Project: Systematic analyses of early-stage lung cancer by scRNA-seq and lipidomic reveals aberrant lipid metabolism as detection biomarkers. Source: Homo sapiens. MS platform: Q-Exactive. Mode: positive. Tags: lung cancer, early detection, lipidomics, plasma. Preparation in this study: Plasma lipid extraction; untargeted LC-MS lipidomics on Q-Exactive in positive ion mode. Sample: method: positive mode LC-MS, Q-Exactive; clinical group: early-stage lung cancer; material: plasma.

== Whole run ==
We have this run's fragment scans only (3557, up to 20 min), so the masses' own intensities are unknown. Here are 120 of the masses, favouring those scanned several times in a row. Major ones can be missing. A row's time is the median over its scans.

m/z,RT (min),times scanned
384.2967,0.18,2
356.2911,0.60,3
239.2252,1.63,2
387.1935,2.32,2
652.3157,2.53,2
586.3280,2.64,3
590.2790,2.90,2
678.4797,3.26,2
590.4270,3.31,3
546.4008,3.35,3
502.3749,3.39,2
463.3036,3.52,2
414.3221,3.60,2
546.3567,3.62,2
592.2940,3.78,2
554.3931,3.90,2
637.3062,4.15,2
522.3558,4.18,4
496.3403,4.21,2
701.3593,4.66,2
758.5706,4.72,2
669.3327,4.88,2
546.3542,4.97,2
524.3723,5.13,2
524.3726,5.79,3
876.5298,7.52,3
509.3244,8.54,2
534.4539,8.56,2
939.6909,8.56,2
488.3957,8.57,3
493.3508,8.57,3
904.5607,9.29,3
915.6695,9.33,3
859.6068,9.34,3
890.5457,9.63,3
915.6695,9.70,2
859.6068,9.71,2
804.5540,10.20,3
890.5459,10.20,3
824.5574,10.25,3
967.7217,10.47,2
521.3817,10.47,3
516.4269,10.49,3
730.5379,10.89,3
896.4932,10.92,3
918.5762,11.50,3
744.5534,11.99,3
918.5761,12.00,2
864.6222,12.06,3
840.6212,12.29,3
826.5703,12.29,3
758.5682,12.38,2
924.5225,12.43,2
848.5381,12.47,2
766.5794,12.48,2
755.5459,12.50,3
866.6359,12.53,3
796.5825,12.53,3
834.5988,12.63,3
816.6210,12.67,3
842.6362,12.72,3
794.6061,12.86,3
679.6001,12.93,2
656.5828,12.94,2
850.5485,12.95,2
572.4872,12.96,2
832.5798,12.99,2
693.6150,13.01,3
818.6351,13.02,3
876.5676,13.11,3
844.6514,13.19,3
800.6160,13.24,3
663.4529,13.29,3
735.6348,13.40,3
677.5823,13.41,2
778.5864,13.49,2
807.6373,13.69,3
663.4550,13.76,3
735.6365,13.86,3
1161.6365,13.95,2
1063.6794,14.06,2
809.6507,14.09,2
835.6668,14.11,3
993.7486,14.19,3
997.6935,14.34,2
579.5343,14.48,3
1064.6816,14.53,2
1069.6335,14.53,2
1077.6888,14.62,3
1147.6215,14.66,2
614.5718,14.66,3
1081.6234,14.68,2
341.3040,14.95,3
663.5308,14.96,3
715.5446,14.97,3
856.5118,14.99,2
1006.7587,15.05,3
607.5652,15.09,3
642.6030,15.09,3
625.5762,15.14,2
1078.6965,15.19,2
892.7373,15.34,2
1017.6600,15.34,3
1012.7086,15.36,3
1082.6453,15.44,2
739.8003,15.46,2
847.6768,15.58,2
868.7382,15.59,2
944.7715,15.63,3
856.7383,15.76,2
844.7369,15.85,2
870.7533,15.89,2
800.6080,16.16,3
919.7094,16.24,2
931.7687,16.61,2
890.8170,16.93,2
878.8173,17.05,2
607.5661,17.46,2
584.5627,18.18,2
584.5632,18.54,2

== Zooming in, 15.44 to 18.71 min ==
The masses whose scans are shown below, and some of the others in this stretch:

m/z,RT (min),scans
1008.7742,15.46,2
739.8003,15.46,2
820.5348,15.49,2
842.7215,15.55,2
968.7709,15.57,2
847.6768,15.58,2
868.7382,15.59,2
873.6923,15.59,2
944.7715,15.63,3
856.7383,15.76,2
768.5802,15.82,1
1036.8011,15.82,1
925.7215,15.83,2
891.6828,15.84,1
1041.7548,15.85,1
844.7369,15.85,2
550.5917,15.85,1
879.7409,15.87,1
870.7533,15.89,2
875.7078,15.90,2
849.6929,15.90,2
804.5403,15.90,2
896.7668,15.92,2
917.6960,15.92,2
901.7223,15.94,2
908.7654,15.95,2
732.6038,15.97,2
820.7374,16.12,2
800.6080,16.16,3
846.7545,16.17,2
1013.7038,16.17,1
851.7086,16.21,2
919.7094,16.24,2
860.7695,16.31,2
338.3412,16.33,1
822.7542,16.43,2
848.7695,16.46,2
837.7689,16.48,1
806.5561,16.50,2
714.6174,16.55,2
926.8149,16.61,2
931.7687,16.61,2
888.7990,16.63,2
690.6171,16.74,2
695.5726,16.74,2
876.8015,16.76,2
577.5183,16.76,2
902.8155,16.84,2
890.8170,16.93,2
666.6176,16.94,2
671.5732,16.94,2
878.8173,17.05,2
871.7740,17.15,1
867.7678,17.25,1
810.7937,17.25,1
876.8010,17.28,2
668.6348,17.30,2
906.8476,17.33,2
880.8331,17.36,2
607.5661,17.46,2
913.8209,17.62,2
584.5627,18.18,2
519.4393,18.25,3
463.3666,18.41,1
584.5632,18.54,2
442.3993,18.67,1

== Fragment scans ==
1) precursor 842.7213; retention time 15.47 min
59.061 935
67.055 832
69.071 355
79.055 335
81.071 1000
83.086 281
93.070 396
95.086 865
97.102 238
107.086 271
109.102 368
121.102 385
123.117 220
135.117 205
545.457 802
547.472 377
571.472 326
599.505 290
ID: Lipid: TG 50:5 (C53H92O6, [M+NH4]+).
Assigned peaks: m/z 67.055 C5H7+ | m/z 69.071 C5H9+ | m/z 79.055 C6H7+ | m/z 81.071 C6H9+ | m/z 83.086 C6H11+ | m/z 93.070 C7H9+ | m/z 95.086 C7H11+ | m/z 97.102 C7H13+ | m/z 107.086 C8H11+ | m/z 109.102 C8H13+ | m/z 121.102 C9H13+ | m/z 123.117 C9H15+ | m/z 135.117 C10H15+ | m/z 545.457 C35H61O4+ | m/z 547.472 C35H63O4+ | m/z 571.472 C37H63O4+ | m/z 599.505 C39H67O4+

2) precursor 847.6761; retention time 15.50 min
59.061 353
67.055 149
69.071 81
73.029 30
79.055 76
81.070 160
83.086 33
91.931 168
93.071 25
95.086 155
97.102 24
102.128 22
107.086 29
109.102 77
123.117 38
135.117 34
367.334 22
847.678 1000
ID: Comes out with scan 1, and the two masses fit one molecule, C53H92O6, as [M+NH4]+ there and [M+Na]+ here. So this ion is probably C53H92NaO6+.
Assigned peaks: m/z 67.055 C5H7+ | m/z 69.071 C5H9+ | m/z 73.029 C3H5O2+ | m/z 79.055 C6H7+ | m/z 81.070 C6H9+ | m/z 83.086 C6H11+ | m/z 93.071 C7H9+ | m/z 95.086 C7H11+ | m/z 97.102 C7H13+ | m/z 107.086 C8H11+ | m/z 109.102 C8H13+ | m/z 123.117 C9H15+ | m/z 135.117 C10H15+ | m/z 847.678 C53H92NaO6+ precursor

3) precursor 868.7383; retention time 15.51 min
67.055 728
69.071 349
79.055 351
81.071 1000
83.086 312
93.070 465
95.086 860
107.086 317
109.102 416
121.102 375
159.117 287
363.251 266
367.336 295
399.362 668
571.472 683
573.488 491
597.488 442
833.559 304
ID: triacylglycerol; TG 52:6; C55H94O6; [M+NH4]+.
Assigned peaks: m/z 67.055 C5H7+ | m/z 69.071 C5H9+ | m/z 79.055 C6H7+ | m/z 81.071 C6H9+ | m/z 83.086 C6H11+ | m/z 93.070 C7H9+ | m/z 95.086 C7H11+ | m/z 107.086 C8H11+ | m/z 109.102 C8H13+ | m/z 121.102 C9H13+ | m/z 159.117 C12H15+ | m/z 367.336 C27H43+ | m/z 399.362 C28H47O+ | m/z 571.472 C37H63O4+ | m/z 573.488 C37H65O4+ | m/z 597.488 C39H65O4+

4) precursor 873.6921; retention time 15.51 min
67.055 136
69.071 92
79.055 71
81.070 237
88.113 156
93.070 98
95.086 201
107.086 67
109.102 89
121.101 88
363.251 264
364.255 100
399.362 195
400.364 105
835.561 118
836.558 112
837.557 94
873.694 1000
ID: Comes out with scan 3, and the two masses fit one molecule, C55H94O6, as [M+NH4]+ there and [M+Na]+ here. That would make the ion C55H94NaO6+.
Assigned peaks: m/z 67.055 C5H7+ | m/z 69.071 C5H9+ | m/z 79.055 C6H7+ | m/z 81.070 C6H9+ | m/z 93.070 C7H9+ | m/z 95.086 C7H11+ | m/z 107.086 C8H11+ | m/z 109.102 C8H13+ | m/z 121.101 C9H13+ | m/z 363.251 C20H36NaO4+ | m/z 873.694 C55H94NaO6+ precursor

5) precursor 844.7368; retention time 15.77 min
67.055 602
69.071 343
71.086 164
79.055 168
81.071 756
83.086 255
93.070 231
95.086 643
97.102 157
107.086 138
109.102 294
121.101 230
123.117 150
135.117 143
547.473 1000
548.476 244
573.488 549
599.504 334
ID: triacylglycerol; TG 50:4; C53H94O6; [M+NH4]+.
Assigned peaks: m/z 67.055 C5H7+ | m/z 69.071 C5H9+ | m/z 71.086 C5H11+ | m/z 79.055 C6H7+ | m/z 81.071 C6H9+ | m/z 83.086 C6H11+ | m/z 93.070 C7H9+ | m/z 95.086 C7H11+ | m/z 97.102 C7H13+ | m/z 107.086 C8H11+ | m/z 109.102 C8H13+ | m/z 121.101 C9H13+ | m/z 123.117 C9H15+ | m/z 135.117 C10H15+ | m/z 547.473 C35H63O4+ | m/z 573.488 C37H65O4+ | m/z 599.504 C39H67O4+

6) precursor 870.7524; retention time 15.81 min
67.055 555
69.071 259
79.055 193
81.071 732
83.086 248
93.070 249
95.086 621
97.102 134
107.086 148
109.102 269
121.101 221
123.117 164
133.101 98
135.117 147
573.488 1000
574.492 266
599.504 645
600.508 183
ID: [M+NH4]+ of TG 52:5, C55H96O6 (rule-based lipid annotation).
Assigned peaks: m/z 67.055 C5H7+ | m/z 69.071 C5H9+ | m/z 79.055 C6H7+ | m/z 81.071 C6H9+ | m/z 83.086 C6H11+ | m/z 93.070 C7H9+ | m/z 95.086 C7H11+ | m/z 97.102 C7H13+ | m/z 107.086 C8H11+ | m/z 109.102 C8H13+ | m/z 121.101 C9H13+ | m/z 123.117 C9H15+ | m/z 133.101 C10H13+ | m/z 135.117 C10H15+ | m/z 573.488 C37H65O4+ | m/z 599.504 C39H67O4+

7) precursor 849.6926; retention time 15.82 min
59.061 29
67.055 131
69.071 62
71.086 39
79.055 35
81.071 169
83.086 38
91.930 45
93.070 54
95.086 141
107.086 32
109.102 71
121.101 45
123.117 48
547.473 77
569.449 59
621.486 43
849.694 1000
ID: Elutes with scan 5, and the two masses fit one molecule, C53H94O6, as [M+NH4]+ there and [M+Na]+ here. The ion is then C53H94NaO6+.
Assigned peaks: m/z 67.055 C5H7+ | m/z 69.071 C5H9+ | m/z 71.086 C5H11+ | m/z 79.055 C6H7+ | m/z 81.071 C6H9+ | m/z 83.086 C6H11+ | m/z 93.070 C7H9+ | m/z 95.086 C7H11+ | m/z 107.086 C8H11+ | m/z 109.102 C8H13+ | m/z 121.101 C9H13+ | m/z 123.117 C9H15+ | m/z 621.486 C39H66NaO4+ | m/z 849.694 C53H94NaO6+ precursor

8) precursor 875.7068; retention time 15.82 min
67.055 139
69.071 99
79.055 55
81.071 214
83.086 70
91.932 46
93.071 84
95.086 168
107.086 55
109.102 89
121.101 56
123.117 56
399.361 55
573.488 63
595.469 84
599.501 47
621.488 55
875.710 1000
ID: Elutes with scan 6, and the two masses fit one molecule, C55H96O6, as [M+NH4]+ there and [M+Na]+ here. That would make the ion C55H96NaO6+.
Assigned peaks: m/z 67.055 C5H7+ | m/z 69.071 C5H9+ | m/z 79.055 C6H7+ | m/z 81.071 C6H9+ | m/z 83.086 C6H11+ | m/z 93.071 C7H9+ | m/z 95.086 C7H11+ | m/z 107.086 C8H11+ | m/z 109.102 C8H13+ | m/z 121.101 C9H13+ | m/z 123.117 C9H15+ | m/z 595.469 C37H64NaO4+ | m/z 875.710 C55H96NaO6+ precursor

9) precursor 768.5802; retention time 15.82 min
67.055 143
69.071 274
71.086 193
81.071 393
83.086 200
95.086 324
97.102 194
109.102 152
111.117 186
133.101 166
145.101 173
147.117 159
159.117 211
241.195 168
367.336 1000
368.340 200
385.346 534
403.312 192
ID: By mass alone: 147.117 C11H15+, 133.101 C10H13+, 111.117 C8H15+, 109.102 C8H13+, 97.102 C7H13+, 95.086 C7H11+, 83.086 C6H11+, 81.071 C6H9+, 71.086 C5H11+, 69.071 C5H9+, 67.055 C5H7+.

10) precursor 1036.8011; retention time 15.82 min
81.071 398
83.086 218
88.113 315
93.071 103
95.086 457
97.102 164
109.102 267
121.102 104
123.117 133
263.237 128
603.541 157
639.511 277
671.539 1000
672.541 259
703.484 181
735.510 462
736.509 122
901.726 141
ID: By mass alone: 123.117 C9H15+, 121.102 C9H13+, 109.102 C8H13+, 97.102 C7H13+, 95.086 C7H11+, 93.071 C7H9+, 88.113 C5H14N+, 83.086 C6H11+, 81.071 C6H9+.

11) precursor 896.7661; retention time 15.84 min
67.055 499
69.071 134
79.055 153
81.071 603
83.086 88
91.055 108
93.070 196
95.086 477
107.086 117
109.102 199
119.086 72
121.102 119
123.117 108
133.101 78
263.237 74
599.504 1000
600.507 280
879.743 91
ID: [M+NH4]+ of TG 54:6, C57H98O6 (rule-based lipid annotation). Sum composition; the individual chains are not resolved.
Assigned peaks: m/z 67.055 C5H7+ | m/z 69.071 C5H9+ | m/z 79.055 C6H7+ | m/z 81.071 C6H9+ | m/z 83.086 C6H11+ | m/z 91.055 C7H7+ | m/z 93.070 C7H9+ | m/z 95.086 C7H11+ | m/z 107.086 C8H11+ | m/z 109.102 C8H13+ | m/z 119.086 C9H11+ | m/z 121.102 C9H13+ | m/z 123.117 C9H15+ | m/z 133.101 C10H13+ | m/z 263.237 C18H31O+ | m/z 599.504 C39H67O4+ | m/z 879.743 C57H99O6+ (loss of NH3)

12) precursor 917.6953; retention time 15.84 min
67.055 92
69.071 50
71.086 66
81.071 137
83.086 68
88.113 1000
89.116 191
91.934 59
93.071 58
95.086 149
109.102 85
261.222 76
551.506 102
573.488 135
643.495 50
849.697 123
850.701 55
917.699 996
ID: Elutes with scan 11, and the two masses fit one molecule, C57H98O6, as [M+NH4]+ there and [M+K]+ here. Without that clue: By mass alone: 109.102 C8H13+, 95.086 C7H11+, 93.071 C7H9+, 88.113 C5H14N+, 83.086 C6H11+, 81.071 C6H9+, 71.086 C5H11+, 69.071 C5H9+, 67.055 C5H7+.

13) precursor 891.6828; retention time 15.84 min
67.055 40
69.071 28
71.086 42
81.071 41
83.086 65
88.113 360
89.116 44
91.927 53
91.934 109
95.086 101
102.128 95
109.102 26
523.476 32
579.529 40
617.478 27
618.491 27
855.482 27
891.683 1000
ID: Elutes with scan 6, and the two masses fit one molecule, C55H96O6, as [M+NH4]+ there and [M+K]+ here. Going by this scan only: By mass alone: 109.102 C8H13+, 102.128 C6H16N+, 95.086 C7H11+, 88.113 C5H14N+, 83.086 C6H11+, 81.071 C6H9+, 71.086 C5H11+, 69.071 C5H9+, 67.055 C5H7+.

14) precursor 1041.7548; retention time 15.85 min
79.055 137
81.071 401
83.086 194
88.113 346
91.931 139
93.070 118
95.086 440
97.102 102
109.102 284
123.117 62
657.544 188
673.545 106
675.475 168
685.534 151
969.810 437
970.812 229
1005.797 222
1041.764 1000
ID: By mass alone: 123.117 C9H15+, 109.102 C8H13+, 97.102 C7H13+, 95.086 C7H11+, 93.070 C7H9+, 88.113 C5H14N+, 83.086 C6H11+, 81.071 C6H9+, 79.055 C6H7+.

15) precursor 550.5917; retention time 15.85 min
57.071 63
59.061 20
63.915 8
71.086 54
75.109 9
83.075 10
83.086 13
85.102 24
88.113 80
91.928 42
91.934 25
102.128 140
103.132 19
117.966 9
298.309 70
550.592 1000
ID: [M+H]+ of C37H75NO; a weak lead is N-octadecylnonadecanamide, CCCCCCCCCCCCCCCCCCNC(=O)CCCCCCCCCCCCCCCCCC or something close to it. (p = 0.52). Likely class: Fatty Acyls. A better scan would help confirm this.
Assigned peaks: m/z 57.071 C4H9+ | m/z 71.086 C5H11+ | m/z 83.086 C6H11+ | m/z 85.102 C6H13+ | m/z 88.113 C5H14N+ | m/z 102.128 C6H16N+ | m/z 550.592 C37H76NO+ precursor
Candidates for C37H75NO [M+H]+, with the chance of each: N-octadecylnonadecanamide, CCCCCCCCCCCCCCCCCCNC(=O)CCCCCCCCCCCCCCCCCC: 0.19 | N-methyl-N-octadecyloctadecanamide, CCCCCCCCCCCCCCCCCCN(C)C(=O)CCCCCCCCCCCCCCCCC: 0.19 | none of these: 0.62

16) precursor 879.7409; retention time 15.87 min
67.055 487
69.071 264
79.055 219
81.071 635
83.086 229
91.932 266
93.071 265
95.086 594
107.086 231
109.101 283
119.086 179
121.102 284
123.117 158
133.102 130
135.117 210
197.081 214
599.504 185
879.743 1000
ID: Comes out with scan 11, and the two masses fit one molecule, C57H98O6, as [M+NH4]+ there and [M+H]+ here. That would make the ion C57H99O6+.
Assigned peaks: m/z 67.055 C5H7+ | m/z 69.071 C5H9+ | m/z 79.055 C6H7+ | m/z 81.071 C6H9+ | m/z 83.086 C6H11+ | m/z 93.071 C7H9+ | m/z 95.086 C7H11+ | m/z 107.086 C8H11+ | m/z 109.101 C8H13+ | m/z 119.086 C9H11+ | m/z 121.102 C9H13+ | m/z 123.117 C9H15+ | m/z 133.102 C10H13+ | m/z 135.117 C10H15+ | m/z 197.081 C10H13O4+ | m/z 599.504 C39H67O4+ | m/z 879.743 C57H99O6+ precursor

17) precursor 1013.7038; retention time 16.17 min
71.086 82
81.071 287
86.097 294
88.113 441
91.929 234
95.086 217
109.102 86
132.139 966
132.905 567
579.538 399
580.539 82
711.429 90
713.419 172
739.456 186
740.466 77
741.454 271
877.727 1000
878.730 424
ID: By mass alone: 132.139 C7H18NO+, 109.102 C8H13+, 95.086 C7H11+, 88.113 C5H14N+, 86.097 C5H12N+, 81.071 C6H9+, 71.086 C5H11+.

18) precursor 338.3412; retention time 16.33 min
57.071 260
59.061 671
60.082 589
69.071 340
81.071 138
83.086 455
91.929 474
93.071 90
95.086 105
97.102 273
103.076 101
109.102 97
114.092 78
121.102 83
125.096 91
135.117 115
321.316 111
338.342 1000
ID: Likely formula C22H43NO ([M+H]+, ion C22H44NO+). (p = 0.80).
Assigned peaks: m/z 57.071 C4H9+ | m/z 60.082 C3H10N+ | m/z 69.071 C5H9+ | m/z 81.071 C6H9+ | m/z 83.086 C6H11+ | m/z 93.071 C7H9+ | m/z 95.086 C7H11+ | m/z 97.102 C7H13+ | m/z 109.102 C8H13+ | m/z 114.092 C6H12NO+ | m/z 121.102 C9H13+ | m/z 125.096 C8H13O+ | m/z 135.117 C10H15+ | m/z 321.316 C22H41O+ (loss of NH3) | m/z 338.342 C22H44NO+ precursor

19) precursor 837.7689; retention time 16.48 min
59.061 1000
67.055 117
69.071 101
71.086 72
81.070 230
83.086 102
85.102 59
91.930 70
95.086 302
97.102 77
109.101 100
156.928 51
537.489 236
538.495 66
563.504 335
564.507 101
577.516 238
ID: Best ion formula, uncertain: C52H102NO6+. The selected precursor is its M+1 isotope peak. (p = 0.85)

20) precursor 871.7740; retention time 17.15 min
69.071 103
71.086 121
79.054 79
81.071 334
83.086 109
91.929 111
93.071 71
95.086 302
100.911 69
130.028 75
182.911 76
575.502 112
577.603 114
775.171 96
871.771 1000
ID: Best ion formula, uncertain: C56H103O6+. (p = 0.59).
Assigned peaks: m/z 69.071 C5H9+ | m/z 71.086 C5H11+ | m/z 79.054 C6H7+ | m/z 81.071 C6H9+ | m/z 83.086 C6H11+ | m/z 93.071 C7H9+ | m/z 95.086 C7H11+ | m/z 575.502 C37H67O4+ | m/z 871.771 C56H103O6+ precursor

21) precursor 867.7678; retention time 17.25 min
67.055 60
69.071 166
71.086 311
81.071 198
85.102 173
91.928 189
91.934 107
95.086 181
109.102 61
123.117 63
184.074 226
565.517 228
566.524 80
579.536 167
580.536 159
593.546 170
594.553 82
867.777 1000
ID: By mass alone: 123.117 C9H15+, 109.102 C8H13+, 95.086 C7H11+, 85.102 C6H13+, 81.071 C6H9+, 71.086 C5H11+, 69.071 C5H9+, 67.055 C5H7+.

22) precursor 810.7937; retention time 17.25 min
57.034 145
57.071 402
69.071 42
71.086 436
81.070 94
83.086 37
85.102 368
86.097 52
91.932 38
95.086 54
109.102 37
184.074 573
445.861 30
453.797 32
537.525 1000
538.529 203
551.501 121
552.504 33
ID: By mass alone: 95.086 C7H11+, 86.097 C5H12N+, 85.102 C6H13+, 81.070 C6H9+, 71.086 C5H11+, 57.071 C4H9+, 57.034 C3H5O+.

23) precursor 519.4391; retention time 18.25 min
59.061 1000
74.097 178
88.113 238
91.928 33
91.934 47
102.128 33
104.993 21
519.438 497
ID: Ion formula C31H60NaO4+; adduct and structure open. This ion alone may not settle the call. Much of the strong signal is not assigned to this ion.

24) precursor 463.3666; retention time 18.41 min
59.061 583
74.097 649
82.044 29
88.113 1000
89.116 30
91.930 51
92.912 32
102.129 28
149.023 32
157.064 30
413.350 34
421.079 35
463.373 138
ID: By mass alone: 88.113 C5H14N+, 74.097 C4H12N+, 59.061 C2H7N2+.

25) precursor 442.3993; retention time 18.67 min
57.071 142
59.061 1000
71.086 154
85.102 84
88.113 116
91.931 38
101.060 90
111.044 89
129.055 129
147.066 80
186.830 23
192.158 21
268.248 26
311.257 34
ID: Best ion formula, uncertain: C27H53O4+. The selected precursor is its M+1 isotope peak.

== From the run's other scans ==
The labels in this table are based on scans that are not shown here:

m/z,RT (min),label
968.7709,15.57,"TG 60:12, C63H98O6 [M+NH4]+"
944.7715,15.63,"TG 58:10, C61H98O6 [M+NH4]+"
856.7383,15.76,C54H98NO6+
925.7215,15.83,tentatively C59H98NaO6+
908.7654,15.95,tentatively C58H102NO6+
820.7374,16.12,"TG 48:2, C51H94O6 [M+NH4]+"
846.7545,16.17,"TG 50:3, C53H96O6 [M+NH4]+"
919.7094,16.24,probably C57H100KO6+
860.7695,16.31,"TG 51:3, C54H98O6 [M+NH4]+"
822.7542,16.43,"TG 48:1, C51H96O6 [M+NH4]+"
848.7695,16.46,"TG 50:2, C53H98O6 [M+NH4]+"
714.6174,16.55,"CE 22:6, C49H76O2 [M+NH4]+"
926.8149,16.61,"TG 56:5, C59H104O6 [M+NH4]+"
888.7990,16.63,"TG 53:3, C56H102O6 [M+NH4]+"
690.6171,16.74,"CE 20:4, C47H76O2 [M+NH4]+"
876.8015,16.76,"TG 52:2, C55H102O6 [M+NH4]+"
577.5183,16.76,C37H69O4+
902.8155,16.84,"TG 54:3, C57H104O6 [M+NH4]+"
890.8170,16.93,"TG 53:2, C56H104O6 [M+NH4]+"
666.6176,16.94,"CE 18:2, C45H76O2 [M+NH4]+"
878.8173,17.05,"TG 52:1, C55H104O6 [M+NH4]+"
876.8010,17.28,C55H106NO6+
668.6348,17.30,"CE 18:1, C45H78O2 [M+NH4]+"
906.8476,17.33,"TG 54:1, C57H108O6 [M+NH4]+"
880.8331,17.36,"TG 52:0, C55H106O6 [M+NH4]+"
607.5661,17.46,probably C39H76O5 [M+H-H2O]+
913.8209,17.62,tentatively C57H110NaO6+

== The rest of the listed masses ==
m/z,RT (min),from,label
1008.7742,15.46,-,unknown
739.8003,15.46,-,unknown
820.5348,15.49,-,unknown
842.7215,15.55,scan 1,"TG 50:5, C53H92O6 [M+NH4]+"
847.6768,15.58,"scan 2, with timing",probably [M+Na]+ of the molecule that gives 842.7215 (TG 50:5)
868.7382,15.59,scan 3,"TG 52:6, C55H94O6 [M+NH4]+"
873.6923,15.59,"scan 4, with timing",probably [M+Na]+ of the molecule that gives 868.7382 (TG 52:6)
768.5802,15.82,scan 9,unknown
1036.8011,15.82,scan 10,unknown
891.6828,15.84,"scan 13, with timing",probably [M+K]+ of the molecule that gives 870.7533 (TG 52:5)
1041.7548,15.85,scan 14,unknown
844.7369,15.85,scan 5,"TG 50:4, C53H94O6 [M+NH4]+"
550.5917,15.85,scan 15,"tentatively N-octadecylnonadecanamide or an isomer, C37H75NO [M+H]+, usually a lab contaminant"
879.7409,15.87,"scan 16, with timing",probably [M+H]+ of the molecule that gives 896.7668 (TG 54:6)
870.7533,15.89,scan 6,"TG 52:5, C55H96O6 [M+NH4]+"
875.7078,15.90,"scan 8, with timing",probably [M+Na]+ of the molecule that gives 870.7533 (TG 52:5)
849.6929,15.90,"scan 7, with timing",probably [M+Na]+ of the molecule that gives 844.7369 (TG 50:4)
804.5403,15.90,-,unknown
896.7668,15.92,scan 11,"TG 54:6, C57H98O6 [M+NH4]+"
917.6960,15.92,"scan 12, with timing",probably [M+K]+ of the molecule that gives 896.7668 (TG 54:6)
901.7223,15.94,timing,probably [M+Na]+ of the molecule that gives 896.7668 (TG 54:6)
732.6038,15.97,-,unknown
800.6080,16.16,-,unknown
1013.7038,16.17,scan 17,unknown
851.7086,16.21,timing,probably [M+Na]+ of the molecule that gives 846.7545 (TG 50:3)
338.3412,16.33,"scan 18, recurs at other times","probably C22H43NO [M+H]+ (perhaps background, or a peak's tail)"
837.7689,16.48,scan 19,perhaps an isotope peak of C52H102NO6+
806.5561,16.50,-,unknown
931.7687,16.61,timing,probably [M+Na]+ of the molecule that gives 926.8149 (TG 56:5)
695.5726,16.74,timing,probably [M+Na]+ of the molecule that gives 690.6171 (CE 20:4)
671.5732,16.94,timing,probably [M+Na]+ of the molecule that gives 666.6176 (CE 18:2)
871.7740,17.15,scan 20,tentatively C56H103O6+
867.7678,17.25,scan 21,unknown
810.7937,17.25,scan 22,unknown
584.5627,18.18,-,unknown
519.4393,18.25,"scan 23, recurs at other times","probably C31H60NaO4+ (the spectrum may be mixed) (perhaps background, or a peak's tail)"
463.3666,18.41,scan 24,unknown
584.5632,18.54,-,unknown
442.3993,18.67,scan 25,perhaps an isotope peak of C27H53O4+

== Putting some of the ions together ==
- At 15.55 min, 2 masses probably come from one molecule, TG 50:5 (C53H92O6): 842.7215 [M+NH4]+ and 847.6768 [M+Na]+.
- At 15.59 min, 2 masses probably come from one molecule, TG 52:6 (C55H94O6): 868.7382 [M+NH4]+ and 873.6923 [M+Na]+.
- At 15.85 min, 2 masses probably come from one molecule, TG 50:4 (C53H94O6): 844.7369 [M+NH4]+ and 849.6929 [M+Na]+.
- At 15.89 min, 3 masses probably come from one molecule, TG 52:5 (C55H96O6): 870.7533 [M+NH4]+, 875.7078 [M+Na]+ and 891.6828 [M+K]+.
- At 15.92 min, 4 masses probably come from one molecule, TG 54:6 (C57H98O6): 896.7668 [M+NH4]+, 879.7409 [M+H]+, 901.7223 [M+Na]+ and 917.6960 [M+K]+.
- At 16.17 min, 2 masses probably come from one molecule, TG 50:3 (C53H96O6): 846.7545 [M+NH4]+ and 851.7086 [M+Na]+.
- At 16.61 min, 2 masses probably come from one molecule, TG 56:5 (C59H104O6): 926.8149 [M+NH4]+ and 931.7687 [M+Na]+.
- At 16.74 min, 2 masses probably come from one molecule, CE 20:4 (C47H76O2): 690.6171 [M+NH4]+ and 695.5726 [M+Na]+.
- At 16.94 min, 2 masses probably come from one molecule, CE 18:2 (C45H76O2): 666.6176 [M+NH4]+ and 671.5732 [M+Na]+.